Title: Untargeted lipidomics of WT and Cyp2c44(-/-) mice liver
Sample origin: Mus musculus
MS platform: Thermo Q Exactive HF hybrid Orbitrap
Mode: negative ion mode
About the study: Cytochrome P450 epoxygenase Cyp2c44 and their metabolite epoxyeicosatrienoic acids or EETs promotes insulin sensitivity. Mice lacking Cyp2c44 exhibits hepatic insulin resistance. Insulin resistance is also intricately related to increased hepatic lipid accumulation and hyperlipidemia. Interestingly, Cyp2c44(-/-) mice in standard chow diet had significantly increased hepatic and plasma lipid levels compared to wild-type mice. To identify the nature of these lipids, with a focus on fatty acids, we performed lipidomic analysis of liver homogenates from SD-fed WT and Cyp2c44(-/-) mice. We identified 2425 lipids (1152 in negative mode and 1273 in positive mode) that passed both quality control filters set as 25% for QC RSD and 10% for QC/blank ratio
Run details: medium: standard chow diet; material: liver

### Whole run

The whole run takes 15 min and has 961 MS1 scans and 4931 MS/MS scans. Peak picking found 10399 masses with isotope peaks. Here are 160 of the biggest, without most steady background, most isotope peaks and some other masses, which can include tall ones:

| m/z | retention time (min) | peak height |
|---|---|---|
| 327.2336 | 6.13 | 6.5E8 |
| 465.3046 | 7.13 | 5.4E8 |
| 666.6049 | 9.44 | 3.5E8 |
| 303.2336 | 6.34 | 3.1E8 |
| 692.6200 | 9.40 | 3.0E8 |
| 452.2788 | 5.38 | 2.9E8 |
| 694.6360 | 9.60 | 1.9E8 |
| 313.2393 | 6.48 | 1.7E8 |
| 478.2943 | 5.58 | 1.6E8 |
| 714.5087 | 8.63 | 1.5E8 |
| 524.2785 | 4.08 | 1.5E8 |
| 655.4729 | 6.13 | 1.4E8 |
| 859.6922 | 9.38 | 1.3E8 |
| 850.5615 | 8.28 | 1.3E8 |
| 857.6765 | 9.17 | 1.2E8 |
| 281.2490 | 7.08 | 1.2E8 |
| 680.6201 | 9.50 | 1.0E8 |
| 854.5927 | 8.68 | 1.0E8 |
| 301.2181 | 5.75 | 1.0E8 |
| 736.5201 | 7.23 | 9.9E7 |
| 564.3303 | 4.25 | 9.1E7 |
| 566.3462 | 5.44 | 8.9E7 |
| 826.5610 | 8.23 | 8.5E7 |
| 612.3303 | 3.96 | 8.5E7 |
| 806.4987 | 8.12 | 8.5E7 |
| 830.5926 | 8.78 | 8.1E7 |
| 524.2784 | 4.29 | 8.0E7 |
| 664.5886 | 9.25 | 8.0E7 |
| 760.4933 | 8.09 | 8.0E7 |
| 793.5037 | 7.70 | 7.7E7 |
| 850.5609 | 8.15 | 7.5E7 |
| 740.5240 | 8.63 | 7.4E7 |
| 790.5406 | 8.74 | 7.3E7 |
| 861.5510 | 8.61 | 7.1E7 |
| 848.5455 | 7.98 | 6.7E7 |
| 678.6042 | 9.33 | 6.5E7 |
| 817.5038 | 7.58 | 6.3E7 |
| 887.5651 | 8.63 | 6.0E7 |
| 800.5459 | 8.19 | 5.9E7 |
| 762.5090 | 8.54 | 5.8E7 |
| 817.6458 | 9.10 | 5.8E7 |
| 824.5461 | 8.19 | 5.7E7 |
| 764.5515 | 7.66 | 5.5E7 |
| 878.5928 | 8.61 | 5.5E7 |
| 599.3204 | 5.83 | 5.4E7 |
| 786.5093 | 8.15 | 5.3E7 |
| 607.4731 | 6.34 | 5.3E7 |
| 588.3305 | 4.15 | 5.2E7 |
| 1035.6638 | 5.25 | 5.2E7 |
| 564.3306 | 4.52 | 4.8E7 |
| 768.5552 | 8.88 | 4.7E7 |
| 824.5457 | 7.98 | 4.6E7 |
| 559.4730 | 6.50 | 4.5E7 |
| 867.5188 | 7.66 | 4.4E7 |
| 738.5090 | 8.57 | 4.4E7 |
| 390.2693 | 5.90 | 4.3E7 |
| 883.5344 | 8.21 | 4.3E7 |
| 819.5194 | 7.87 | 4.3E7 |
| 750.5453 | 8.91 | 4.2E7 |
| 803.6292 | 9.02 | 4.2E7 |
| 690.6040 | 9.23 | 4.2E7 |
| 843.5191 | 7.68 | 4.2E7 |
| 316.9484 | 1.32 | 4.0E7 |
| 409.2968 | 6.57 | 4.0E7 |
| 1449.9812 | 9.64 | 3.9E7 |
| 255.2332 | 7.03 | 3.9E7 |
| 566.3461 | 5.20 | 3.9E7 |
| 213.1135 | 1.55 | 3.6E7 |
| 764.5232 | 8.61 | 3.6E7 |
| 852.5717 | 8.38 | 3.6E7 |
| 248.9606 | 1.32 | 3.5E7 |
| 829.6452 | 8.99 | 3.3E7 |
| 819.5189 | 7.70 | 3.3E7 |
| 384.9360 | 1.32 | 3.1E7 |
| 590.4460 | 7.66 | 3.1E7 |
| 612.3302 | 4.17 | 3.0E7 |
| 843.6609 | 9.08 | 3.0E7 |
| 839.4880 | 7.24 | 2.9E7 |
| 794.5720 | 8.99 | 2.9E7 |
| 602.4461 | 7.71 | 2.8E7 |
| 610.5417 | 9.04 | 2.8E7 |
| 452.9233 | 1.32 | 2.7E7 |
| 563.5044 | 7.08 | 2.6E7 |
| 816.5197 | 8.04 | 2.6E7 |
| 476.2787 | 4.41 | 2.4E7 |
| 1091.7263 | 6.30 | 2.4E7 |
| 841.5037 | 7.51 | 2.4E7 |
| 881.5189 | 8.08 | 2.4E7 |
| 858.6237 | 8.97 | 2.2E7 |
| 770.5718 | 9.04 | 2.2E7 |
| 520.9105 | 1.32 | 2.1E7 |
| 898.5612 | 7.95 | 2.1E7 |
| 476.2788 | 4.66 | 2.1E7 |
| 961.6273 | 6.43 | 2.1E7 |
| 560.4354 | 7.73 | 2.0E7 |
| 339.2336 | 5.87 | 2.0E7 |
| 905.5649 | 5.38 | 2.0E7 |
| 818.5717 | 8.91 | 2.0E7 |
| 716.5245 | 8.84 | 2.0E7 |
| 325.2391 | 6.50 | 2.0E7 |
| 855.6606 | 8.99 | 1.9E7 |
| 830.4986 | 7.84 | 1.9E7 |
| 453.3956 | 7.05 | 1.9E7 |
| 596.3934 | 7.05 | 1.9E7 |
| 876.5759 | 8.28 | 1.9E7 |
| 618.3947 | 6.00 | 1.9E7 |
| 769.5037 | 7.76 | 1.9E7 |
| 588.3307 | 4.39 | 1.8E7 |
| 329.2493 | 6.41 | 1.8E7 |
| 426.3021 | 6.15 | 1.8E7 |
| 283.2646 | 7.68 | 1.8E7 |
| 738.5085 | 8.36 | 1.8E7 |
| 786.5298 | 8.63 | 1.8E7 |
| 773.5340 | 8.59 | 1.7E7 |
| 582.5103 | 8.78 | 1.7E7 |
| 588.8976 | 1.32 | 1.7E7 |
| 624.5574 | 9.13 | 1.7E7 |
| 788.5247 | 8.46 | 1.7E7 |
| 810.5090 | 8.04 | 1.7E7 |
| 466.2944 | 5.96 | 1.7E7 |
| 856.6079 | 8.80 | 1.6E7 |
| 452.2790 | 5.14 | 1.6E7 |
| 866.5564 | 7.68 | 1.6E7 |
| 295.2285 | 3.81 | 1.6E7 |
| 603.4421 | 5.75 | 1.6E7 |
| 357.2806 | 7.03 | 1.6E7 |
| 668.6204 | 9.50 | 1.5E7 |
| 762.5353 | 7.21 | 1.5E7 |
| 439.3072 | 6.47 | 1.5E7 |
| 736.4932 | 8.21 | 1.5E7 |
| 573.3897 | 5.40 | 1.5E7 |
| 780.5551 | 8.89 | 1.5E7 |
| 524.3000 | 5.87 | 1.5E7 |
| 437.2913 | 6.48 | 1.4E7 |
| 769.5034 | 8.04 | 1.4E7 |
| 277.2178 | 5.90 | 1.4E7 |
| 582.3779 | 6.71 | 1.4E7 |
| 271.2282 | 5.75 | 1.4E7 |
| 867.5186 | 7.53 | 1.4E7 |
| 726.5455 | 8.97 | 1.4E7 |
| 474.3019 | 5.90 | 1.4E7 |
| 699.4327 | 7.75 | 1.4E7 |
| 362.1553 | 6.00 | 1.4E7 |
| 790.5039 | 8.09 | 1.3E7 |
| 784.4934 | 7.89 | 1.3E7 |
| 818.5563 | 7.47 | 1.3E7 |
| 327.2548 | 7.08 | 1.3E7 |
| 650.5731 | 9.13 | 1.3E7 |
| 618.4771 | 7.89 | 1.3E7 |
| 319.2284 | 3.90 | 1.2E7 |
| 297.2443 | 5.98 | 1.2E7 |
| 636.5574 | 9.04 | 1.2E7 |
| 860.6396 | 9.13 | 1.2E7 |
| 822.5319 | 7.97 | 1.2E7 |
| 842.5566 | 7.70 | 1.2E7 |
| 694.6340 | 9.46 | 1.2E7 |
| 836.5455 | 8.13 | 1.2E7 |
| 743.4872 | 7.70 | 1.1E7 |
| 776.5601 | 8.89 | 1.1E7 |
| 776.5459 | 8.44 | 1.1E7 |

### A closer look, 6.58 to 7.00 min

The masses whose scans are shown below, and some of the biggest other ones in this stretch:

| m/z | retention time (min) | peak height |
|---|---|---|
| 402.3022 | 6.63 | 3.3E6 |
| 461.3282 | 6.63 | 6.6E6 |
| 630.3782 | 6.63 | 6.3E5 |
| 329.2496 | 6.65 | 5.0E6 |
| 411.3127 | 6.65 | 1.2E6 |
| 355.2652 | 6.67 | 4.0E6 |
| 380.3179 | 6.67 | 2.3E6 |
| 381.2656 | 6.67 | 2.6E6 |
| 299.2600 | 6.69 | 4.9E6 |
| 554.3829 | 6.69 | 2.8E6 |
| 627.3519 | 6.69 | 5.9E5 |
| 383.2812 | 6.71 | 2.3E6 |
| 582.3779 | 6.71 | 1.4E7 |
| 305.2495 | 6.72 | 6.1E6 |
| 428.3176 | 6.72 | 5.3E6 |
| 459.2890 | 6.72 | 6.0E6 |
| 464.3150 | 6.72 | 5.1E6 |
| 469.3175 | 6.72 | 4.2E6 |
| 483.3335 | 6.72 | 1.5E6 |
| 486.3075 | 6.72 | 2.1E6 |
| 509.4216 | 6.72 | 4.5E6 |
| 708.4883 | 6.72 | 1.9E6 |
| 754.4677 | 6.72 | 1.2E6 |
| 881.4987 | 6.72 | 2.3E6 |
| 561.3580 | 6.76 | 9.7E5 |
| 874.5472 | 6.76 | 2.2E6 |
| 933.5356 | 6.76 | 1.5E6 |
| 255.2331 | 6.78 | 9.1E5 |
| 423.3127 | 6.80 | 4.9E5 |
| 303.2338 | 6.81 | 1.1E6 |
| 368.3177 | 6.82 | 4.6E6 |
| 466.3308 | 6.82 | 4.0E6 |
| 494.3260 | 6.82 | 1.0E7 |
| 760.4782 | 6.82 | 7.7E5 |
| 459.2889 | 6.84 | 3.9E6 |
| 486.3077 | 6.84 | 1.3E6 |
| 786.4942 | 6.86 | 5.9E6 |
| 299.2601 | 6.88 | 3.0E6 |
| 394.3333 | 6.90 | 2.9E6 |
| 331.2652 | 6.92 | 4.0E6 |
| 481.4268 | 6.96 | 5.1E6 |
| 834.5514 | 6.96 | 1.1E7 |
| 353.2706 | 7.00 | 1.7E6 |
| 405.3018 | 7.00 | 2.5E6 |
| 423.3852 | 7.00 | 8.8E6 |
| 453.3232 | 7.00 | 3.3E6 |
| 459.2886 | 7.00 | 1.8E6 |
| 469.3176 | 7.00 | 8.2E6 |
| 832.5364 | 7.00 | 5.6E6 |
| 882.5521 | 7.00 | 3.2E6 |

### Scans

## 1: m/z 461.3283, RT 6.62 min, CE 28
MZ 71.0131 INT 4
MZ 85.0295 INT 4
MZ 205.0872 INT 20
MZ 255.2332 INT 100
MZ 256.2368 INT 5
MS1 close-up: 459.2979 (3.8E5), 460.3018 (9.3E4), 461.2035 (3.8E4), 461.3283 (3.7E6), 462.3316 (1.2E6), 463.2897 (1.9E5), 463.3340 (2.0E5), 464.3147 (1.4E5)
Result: C28H45O5-; most likely C28H46O5 as [M-H]-. No structure assigned.
Assigned peaks: m/z 71.0131 C3H3O2-; m/z 85.0295 C4H5O2-; m/z 205.0872 C12H13O3-; m/z 255.2332 C16H31O2-

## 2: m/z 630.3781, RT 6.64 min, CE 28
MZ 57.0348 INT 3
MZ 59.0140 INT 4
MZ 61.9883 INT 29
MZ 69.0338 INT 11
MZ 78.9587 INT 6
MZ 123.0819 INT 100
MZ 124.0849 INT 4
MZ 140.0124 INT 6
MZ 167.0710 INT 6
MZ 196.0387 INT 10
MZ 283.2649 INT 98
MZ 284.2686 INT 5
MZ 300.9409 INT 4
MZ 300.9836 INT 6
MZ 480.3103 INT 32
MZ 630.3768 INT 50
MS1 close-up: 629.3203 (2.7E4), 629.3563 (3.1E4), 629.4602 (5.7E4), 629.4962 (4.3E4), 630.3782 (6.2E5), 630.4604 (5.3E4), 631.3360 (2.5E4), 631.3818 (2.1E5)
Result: Level 4: C32H57NO9P-.
Assigned peaks: m/z 69.0338 C4H5O-; m/z 78.9587 O3P-; m/z 123.0819 C8H11O-; m/z 140.0124 C2H7NO4P-; m/z 167.0710 C9H11O3-; m/z 196.0387 C5H11NO5P-; m/z 283.2649 C18H35O2-; m/z 480.3103 C23H47NO7P-; m/z 630.3768 C32H57NO9P- precursor

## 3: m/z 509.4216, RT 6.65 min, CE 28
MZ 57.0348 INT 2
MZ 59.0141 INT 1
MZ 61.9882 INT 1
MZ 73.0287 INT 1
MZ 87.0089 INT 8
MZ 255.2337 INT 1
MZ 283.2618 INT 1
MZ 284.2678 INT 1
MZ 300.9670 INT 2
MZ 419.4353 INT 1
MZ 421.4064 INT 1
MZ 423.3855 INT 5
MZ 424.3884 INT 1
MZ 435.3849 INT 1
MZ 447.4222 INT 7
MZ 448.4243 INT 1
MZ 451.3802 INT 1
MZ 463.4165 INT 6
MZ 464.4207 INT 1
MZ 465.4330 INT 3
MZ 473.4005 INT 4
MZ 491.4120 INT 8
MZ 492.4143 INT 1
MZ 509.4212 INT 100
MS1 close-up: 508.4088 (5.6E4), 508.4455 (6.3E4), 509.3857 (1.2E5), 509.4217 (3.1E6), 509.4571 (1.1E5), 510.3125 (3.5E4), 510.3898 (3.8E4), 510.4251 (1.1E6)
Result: Composition C31H57O5-; not identified further.
Assigned peaks: m/z 57.0348 C3H5O-; m/z 59.0141 C2H3O2-; m/z 73.0287 C3H5O2-; m/z 87.0089 C3H3O3-; m/z 255.2337 C16H31O2-; m/z 421.4064 C28H53O2- (loss of C3H4O3); m/z 423.3855 C27H51O3- (loss of C4H6O2); m/z 435.3849 C28H51O3- (loss of C3H6O2); m/z 447.4222 C30H55O2- (loss of CH2O3); m/z 451.3802 C28H51O4- (loss of C3H6O); m/z 463.4165 C30H55O3- (loss of CH2O2); m/z 465.4330 C30H57O3- (loss of CO2); m/z 473.4005 C31H53O3- (loss of 2 H2O); m/z 491.4120 C31H55O4- (loss of H2O); m/z 509.4212 C31H57O5- precursor

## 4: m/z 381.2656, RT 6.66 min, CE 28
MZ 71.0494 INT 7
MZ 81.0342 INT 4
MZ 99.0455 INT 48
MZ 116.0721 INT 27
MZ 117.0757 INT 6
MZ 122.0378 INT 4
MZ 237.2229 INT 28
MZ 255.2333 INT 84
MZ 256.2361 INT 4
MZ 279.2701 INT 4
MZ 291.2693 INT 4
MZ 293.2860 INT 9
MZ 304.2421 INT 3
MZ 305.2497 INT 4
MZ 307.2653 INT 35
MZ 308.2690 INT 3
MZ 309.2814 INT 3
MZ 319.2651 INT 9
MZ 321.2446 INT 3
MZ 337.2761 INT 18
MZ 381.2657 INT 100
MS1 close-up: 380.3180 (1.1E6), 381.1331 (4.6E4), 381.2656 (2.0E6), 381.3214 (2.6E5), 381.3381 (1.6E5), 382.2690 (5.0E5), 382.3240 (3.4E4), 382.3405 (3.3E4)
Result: C22H37O5-; most likely C22H38O5 as [M-H]-. No structure assigned.
Assigned peaks: m/z 71.0494 C4H7O-; m/z 81.0342 C5H5O-; m/z 99.0455 C5H7O2-; m/z 237.2229 C16H29O-; m/z 255.2333 C16H31O2-; m/z 279.2701 C19H35O-; m/z 291.2693 C20H35O- (loss of C2H2O4); m/z 293.2860 C20H37O- (loss of C2O4); m/z 305.2497 C20H33O2- (loss of C2H4O3); m/z 307.2653 C20H35O2- (loss of C2H2O3); m/z 319.2651 C21H35O2- (loss of CH2O3); m/z 337.2761 C21H37O3- (loss of CO2); m/z 381.2657 C22H37O5- precursor

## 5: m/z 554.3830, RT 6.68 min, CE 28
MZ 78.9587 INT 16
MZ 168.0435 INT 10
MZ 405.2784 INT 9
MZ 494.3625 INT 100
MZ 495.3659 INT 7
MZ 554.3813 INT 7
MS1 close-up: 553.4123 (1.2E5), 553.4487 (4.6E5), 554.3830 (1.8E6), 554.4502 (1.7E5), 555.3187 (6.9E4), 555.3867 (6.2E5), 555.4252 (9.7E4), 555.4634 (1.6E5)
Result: Composition C27H57NO8P-; not identified further. Likely class: Glycerophospholipids.
Assigned peaks: m/z 78.9587 O3P-; m/z 168.0435 C4H11NO4P-; m/z 405.2784 C21H42O5P-; m/z 494.3625 C25H53NO6P- (loss of C2H4O2); m/z 554.3813 C27H57NO8P- precursor

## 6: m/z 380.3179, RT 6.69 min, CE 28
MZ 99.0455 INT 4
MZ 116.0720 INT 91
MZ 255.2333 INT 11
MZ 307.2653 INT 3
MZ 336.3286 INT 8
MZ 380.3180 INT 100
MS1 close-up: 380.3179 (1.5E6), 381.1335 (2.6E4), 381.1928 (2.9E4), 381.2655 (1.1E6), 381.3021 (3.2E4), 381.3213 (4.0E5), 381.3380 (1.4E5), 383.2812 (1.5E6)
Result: C23H42NO3-; most likely C23H43NO3 as [M-H]-. No structure assigned. Likely class: Carboxylic acids and derivatives.
Assigned peaks: m/z 99.0455 C5H7O2-; m/z 116.0720 C5H10NO2-; m/z 255.2333 C16H31O2-; m/z 336.3286 C22H42NO- (loss of CO2); m/z 380.3180 C23H42NO3- precursor

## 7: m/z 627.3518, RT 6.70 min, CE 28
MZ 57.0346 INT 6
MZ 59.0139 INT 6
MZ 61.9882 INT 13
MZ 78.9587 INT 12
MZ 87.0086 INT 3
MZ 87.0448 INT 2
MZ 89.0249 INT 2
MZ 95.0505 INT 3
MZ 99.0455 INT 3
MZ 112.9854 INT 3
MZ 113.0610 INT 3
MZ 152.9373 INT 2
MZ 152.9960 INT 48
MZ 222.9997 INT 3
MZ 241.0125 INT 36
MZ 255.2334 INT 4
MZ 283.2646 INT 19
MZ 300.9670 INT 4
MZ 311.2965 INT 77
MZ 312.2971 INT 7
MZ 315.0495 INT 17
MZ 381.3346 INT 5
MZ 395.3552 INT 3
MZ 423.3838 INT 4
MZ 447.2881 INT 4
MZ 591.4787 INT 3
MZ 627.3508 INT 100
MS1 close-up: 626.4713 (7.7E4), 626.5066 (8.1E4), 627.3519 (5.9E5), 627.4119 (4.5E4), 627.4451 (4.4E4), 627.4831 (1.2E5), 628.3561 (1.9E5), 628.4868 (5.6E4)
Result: Fragments are those of a lysophosphatidylinositol. Mass fits LPI 20:0, C29H57O12P, as [M-H]-.
Assigned peaks: m/z 57.0346 C3H5O-; m/z 59.0139 C2H3O2-; m/z 78.9587 O3P-; m/z 87.0086 C3H3O3-; m/z 113.0610 C6H9O2-; m/z 152.9960 C3H6O5P-; m/z 241.0125 C6H10O8P-; m/z 255.2334 C16H31O2-; m/z 283.2646 C18H35O2-; m/z 311.2965 C20H39O2-; m/z 315.0495 C9H16O10P-; m/z 423.3838 C27H51O3-; m/z 447.2881 C23H44O6P-; m/z 627.3508 C29H56O12P- precursor

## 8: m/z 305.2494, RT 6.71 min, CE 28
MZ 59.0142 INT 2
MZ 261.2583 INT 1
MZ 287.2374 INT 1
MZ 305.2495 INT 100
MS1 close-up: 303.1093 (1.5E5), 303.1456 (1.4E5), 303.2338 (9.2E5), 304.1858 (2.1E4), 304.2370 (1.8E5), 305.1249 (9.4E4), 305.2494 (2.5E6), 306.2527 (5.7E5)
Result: C20H33O2-; most likely C20H34O2 as [M-H]-. No structure assigned. Likely class: Fatty Acyls.
Assigned peaks: m/z 59.0142 C2H3O2-; m/z 261.2583 C19H33- (loss of CO2); m/z 287.2374 C20H31O- (loss of H2O); m/z 305.2495 C20H33O2- precursor

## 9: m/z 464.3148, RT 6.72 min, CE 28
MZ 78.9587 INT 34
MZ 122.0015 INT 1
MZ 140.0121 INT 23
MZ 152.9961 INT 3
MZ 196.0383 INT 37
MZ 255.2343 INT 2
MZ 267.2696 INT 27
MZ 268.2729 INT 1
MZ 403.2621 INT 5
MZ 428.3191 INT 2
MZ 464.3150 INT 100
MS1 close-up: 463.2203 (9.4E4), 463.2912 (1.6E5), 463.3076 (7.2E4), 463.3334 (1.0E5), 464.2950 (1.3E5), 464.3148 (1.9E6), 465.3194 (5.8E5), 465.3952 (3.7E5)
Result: Composition C23H47NO6P-; not identified further.
Assigned peaks: m/z 78.9587 O3P-; m/z 140.0121 C2H7NO4P-; m/z 152.9961 C3H6O5P-; m/z 196.0383 C5H11NO5P-; m/z 255.2343 C16H31O2-; m/z 267.2696 C18H35O-; m/z 403.2621 C21H40O5P- (loss of C2H7NO); m/z 464.3150 C23H47NO6P- precursor

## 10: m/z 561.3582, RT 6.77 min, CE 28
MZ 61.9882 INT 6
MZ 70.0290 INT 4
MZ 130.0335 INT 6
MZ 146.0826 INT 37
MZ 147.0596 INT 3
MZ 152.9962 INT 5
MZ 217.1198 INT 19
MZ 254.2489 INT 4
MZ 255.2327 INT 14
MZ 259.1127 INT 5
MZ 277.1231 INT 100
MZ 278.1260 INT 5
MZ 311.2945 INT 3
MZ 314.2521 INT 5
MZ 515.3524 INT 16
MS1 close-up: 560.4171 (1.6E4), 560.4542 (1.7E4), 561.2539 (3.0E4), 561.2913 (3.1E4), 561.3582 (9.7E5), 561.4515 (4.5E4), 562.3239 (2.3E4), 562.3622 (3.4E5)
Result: Composition C28H53N2O7S-; not identified further.
Assigned peaks: m/z 70.0290 C3H4NO-; m/z 130.0335 C5H8NOS-; m/z 146.0826 C6H12NO3-; m/z 217.1198 C9H17N2O4-; m/z 254.2489 C16H32NO-; m/z 255.2327 C16H31O2-; m/z 314.2521 C18H36NOS-; m/z 515.3524 C27H51N2O5S- (loss of CH2O2)

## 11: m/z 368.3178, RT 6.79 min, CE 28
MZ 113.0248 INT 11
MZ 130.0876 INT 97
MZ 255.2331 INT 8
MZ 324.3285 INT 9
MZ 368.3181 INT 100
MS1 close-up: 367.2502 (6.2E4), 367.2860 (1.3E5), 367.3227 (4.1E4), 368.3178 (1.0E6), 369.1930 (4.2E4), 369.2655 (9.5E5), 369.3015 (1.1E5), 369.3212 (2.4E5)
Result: C22H42NO3-; most likely C22H43NO3 as [M-H]-. No structure assigned.
Assigned peaks: m/z 113.0248 C5H5O3-; m/z 130.0876 C6H12NO2-; m/z 255.2331 C16H31O2-; m/z 324.3285 C21H42NO- (loss of CO2); m/z 368.3181 C22H42NO3- precursor

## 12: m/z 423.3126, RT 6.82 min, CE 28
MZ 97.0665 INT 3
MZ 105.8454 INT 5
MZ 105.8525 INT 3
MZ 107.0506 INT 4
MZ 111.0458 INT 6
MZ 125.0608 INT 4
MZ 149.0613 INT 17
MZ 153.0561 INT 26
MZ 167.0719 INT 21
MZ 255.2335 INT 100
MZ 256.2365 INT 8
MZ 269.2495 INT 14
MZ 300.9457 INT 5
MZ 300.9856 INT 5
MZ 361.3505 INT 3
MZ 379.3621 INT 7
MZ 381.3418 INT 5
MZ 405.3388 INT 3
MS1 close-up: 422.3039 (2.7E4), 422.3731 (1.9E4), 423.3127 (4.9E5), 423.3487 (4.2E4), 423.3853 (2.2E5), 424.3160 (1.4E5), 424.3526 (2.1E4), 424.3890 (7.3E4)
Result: Composition C25H43O5-; not identified further.
Assigned peaks: m/z 107.0506 C7H7O-; m/z 111.0458 C6H7O2-; m/z 125.0608 C7H9O2-; m/z 149.0613 C9H9O2-; m/z 153.0561 C8H9O3-; m/z 167.0719 C9H11O3-; m/z 255.2335 C16H31O2-; m/z 269.2495 C17H33O2-

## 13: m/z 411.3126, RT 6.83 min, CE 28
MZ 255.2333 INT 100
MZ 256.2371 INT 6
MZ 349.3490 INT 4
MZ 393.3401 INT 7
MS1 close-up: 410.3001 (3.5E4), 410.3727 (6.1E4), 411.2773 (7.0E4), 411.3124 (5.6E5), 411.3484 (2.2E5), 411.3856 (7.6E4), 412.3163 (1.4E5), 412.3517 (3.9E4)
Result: Candidate ion formulas, none certain: C24H43O5- 0.82.

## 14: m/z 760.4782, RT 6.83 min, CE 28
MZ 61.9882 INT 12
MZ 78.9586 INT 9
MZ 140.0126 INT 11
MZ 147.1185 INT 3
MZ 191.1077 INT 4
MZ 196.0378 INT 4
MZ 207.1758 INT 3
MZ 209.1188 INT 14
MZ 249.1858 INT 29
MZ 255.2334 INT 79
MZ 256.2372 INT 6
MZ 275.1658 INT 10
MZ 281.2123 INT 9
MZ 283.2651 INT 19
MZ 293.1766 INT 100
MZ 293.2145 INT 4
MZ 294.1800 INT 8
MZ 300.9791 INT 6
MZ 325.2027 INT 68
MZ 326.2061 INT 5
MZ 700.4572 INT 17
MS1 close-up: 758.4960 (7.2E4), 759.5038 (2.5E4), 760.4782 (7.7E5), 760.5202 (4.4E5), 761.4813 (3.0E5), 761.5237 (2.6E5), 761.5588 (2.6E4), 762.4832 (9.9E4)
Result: Composition C39H71NO11P-; not identified further. Likely class: Glycerophospholipids.
Assigned peaks: m/z 78.9586 O3P-; m/z 140.0126 C2H7NO4P-; m/z 209.1188 C12H17O3-; m/z 249.1858 C16H25O2-; m/z 255.2334 C16H31O2-; m/z 275.1658 C17H23O3-; m/z 281.2123 C17H29O3-; m/z 283.2651 C18H35O2-; m/z 293.1766 C17H25O4-; m/z 325.2027 C18H29O5-; m/z 700.4572 C37H67NO9P- (loss of C2H4O2)

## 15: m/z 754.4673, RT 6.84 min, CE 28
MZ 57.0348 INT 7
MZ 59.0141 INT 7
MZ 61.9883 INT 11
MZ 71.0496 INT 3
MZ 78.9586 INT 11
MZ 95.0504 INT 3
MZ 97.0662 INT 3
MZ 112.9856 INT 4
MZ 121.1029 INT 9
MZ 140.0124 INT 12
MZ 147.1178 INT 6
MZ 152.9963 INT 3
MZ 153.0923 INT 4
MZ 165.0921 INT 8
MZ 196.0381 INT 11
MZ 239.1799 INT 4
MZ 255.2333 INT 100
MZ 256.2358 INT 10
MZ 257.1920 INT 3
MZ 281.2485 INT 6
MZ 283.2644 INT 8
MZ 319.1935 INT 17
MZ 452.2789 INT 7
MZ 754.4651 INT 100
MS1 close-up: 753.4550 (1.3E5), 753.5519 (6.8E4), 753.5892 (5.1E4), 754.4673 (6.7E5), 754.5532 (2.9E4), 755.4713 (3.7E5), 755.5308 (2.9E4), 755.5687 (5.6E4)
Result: Tentative composition C40H69NO10P-. Likely class: Glycerophospholipids.
Assigned peaks: m/z 57.0348 C3H5O-; m/z 59.0141 C2H3O2-; m/z 78.9586 O3P-; m/z 121.1029 C9H13-; m/z 140.0124 C2H7NO4P-; m/z 147.1178 C11H15-; m/z 165.0921 C10H13O2-; m/z 196.0381 C5H11NO5P-; m/z 255.2333 C16H31O2-; m/z 281.2485 C18H33O2-; m/z 283.2644 C18H35O2-; m/z 452.2789 C21H43NO7P-; m/z 754.4651 C40H69NO10P- precursor

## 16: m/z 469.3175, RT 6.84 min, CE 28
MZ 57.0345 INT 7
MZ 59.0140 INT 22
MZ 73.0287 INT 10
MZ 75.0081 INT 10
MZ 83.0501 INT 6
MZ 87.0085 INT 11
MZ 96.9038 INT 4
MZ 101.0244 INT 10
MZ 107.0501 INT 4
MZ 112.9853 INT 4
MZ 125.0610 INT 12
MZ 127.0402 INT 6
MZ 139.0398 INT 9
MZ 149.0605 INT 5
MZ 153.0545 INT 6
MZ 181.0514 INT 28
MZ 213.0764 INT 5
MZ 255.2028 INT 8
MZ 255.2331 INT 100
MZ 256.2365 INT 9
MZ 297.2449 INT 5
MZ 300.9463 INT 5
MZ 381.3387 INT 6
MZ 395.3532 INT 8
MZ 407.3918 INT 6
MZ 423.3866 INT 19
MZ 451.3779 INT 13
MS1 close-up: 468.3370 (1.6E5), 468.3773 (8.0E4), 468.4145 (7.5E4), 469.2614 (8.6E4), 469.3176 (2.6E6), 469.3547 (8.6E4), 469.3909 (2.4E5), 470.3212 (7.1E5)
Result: Composition C26H45O7-; not identified further. This scan alone may not settle the call.
Assigned peaks: m/z 57.0345 C3H5O-; m/z 59.0140 C2H3O2-; m/z 73.0287 C3H5O2-; m/z 75.0081 C2H3O3-; m/z 83.0501 C5H7O-; m/z 87.0085 C3H3O3-; m/z 101.0244 C4H5O3-; m/z 107.0501 C7H7O-; m/z 125.0610 C7H9O2-; m/z 127.0402 C6H7O3-; m/z 139.0398 C7H7O3-; m/z 149.0605 C9H9O2-; m/z 181.0514 C9H9O4-; m/z 213.0764 C10H13O5-; m/z 255.2331 C16H31O2-; m/z 297.2449 C18H33O3-; m/z 381.3387 C24H45O3- (loss of C2O4)

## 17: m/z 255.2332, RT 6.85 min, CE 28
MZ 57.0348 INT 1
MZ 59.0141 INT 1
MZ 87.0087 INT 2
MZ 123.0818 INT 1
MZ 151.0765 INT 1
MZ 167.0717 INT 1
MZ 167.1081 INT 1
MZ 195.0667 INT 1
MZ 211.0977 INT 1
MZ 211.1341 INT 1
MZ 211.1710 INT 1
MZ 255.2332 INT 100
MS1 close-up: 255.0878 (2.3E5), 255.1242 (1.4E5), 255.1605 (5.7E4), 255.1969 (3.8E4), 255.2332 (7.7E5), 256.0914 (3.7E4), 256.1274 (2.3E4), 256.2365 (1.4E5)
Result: C16H31O2-; most likely C16H32O2 as [M-H]-. No structure assigned.

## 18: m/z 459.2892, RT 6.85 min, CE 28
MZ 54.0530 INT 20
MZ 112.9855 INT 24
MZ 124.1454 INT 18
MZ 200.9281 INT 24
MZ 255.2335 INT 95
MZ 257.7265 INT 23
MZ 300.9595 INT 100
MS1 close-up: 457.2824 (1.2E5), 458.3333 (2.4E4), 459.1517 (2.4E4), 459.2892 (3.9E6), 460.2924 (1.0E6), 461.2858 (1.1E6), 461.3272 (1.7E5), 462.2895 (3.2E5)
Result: Tentative composition C25H44ClO5-. Another ion of the same compound would help confirm this. Much of the strong signal is not assigned to this ion.

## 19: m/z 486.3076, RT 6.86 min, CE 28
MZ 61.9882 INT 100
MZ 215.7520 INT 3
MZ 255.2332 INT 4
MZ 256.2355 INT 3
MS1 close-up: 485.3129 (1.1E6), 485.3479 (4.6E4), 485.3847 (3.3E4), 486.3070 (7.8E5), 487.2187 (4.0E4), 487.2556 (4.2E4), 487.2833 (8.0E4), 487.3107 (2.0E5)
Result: Tentative composition C23H43F3NO6-. Another ion of the same compound would help confirm this.
Assigned peaks: m/z 255.2332 C16H31O2-

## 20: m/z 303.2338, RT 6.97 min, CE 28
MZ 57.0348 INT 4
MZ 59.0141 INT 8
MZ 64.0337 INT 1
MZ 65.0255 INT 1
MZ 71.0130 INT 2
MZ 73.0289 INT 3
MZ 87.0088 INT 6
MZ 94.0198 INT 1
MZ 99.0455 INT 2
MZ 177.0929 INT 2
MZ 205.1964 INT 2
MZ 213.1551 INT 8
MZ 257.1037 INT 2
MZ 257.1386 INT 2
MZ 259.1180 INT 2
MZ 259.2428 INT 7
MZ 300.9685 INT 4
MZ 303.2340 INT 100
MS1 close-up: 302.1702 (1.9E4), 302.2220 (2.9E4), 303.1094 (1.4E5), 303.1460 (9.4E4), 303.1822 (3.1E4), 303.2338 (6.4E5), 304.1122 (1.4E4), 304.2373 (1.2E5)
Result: Tentative composition C20H31O2-. This scan alone may not settle the call.
Assigned peaks: m/z 57.0348 C3H5O-; m/z 59.0141 C2H3O2-; m/z 71.0130 C3H3O2-; m/z 73.0289 C3H5O2-; m/z 99.0455 C5H7O2-; m/z 177.0929 C11H13O2-; m/z 205.1964 C15H25- (loss of C5H6O2); m/z 259.2428 C19H31- (loss of CO2); m/z 303.2340 C20H31O2- precursor

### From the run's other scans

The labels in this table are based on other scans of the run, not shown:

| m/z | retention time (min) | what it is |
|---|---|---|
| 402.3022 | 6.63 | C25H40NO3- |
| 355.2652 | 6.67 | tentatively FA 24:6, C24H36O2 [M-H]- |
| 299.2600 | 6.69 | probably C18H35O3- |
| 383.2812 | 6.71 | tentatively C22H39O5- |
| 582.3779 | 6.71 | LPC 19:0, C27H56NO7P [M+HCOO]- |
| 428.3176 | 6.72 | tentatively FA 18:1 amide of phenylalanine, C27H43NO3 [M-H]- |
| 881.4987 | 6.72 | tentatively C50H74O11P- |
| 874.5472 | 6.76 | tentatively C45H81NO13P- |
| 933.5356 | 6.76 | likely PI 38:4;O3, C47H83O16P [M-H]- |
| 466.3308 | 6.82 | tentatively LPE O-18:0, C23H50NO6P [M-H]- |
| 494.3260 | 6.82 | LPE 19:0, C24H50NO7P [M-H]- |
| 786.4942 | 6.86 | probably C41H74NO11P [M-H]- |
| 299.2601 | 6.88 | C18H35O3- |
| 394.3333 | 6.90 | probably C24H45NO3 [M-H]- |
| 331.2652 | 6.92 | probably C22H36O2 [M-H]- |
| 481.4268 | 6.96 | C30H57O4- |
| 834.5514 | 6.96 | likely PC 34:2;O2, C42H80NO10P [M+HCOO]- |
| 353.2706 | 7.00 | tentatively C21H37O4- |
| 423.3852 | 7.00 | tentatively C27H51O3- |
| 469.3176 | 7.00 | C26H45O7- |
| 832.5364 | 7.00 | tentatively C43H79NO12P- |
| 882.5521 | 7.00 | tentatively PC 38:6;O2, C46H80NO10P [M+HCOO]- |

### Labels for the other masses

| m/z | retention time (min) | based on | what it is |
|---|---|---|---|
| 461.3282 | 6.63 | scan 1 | probably C28H46O5 [M-H]- |
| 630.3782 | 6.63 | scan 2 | C32H57NO9P- |
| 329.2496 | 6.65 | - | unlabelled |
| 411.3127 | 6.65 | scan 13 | unlabelled |
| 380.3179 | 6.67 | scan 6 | probably C23H43NO3 [M-H]- |
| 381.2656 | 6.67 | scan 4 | probably C22H38O5 [M-H]- |
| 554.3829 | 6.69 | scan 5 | C27H57NO8P- |
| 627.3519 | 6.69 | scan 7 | LPI 20:0, C29H57O12P [M-H]- |
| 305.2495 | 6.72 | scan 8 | probably C20H34O2 [M-H]- |
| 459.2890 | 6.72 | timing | probably [M+Cl]- of the molecule that gives 469.3175 (C25H44O5) |
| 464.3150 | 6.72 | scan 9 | C23H47NO6P- |
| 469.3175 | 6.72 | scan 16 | probably C26H45O7-, which with 459.2890 and 486.3075 fits [M+HCOO]- of C25H44O5 |
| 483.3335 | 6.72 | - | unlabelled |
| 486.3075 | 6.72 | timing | probably [M+NO3]- of the molecule that gives 469.3175 (C25H44O5) |
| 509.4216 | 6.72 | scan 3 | C31H57O5- |
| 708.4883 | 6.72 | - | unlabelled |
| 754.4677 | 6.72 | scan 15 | tentatively C40H69NO10P- |
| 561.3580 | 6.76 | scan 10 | C28H53N2O7S- |
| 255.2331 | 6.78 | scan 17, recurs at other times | probably C16H32O2 [M-H]- (perhaps background, or a peak's tail) |
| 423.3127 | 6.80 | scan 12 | C25H43O5- |
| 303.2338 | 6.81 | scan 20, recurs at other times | tentatively C20H31O2- (perhaps background, or a peak's tail) |
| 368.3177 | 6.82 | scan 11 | probably C22H43NO3 [M-H]- |
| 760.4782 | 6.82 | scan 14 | C39H71NO11P- |
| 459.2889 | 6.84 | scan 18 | tentatively C25H44ClO5- (the spectrum may be mixed) |
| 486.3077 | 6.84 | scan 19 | tentatively C23H43F3NO6- |
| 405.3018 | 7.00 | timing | probably [M-H-H2O]- of the molecule that gives 469.3176 (C25H44O5) |
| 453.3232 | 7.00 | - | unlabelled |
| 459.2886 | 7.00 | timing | probably [M+Cl]- of the molecule that gives 469.3176 (C25H44O5) |

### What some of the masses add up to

- At 6.72 min, 3 masses probably come from one molecule, C25H44O5: 469.3175 [M+HCOO]-, 459.2890 [M+Cl]- and 486.3075 [M+NO3]-.
- At 7.00 min, 3 masses probably come from one molecule, C25H44O5: 469.3176 [M+HCOO]-, 459.2886 [M+Cl]- and 405.3018 [M-H-H2O]-.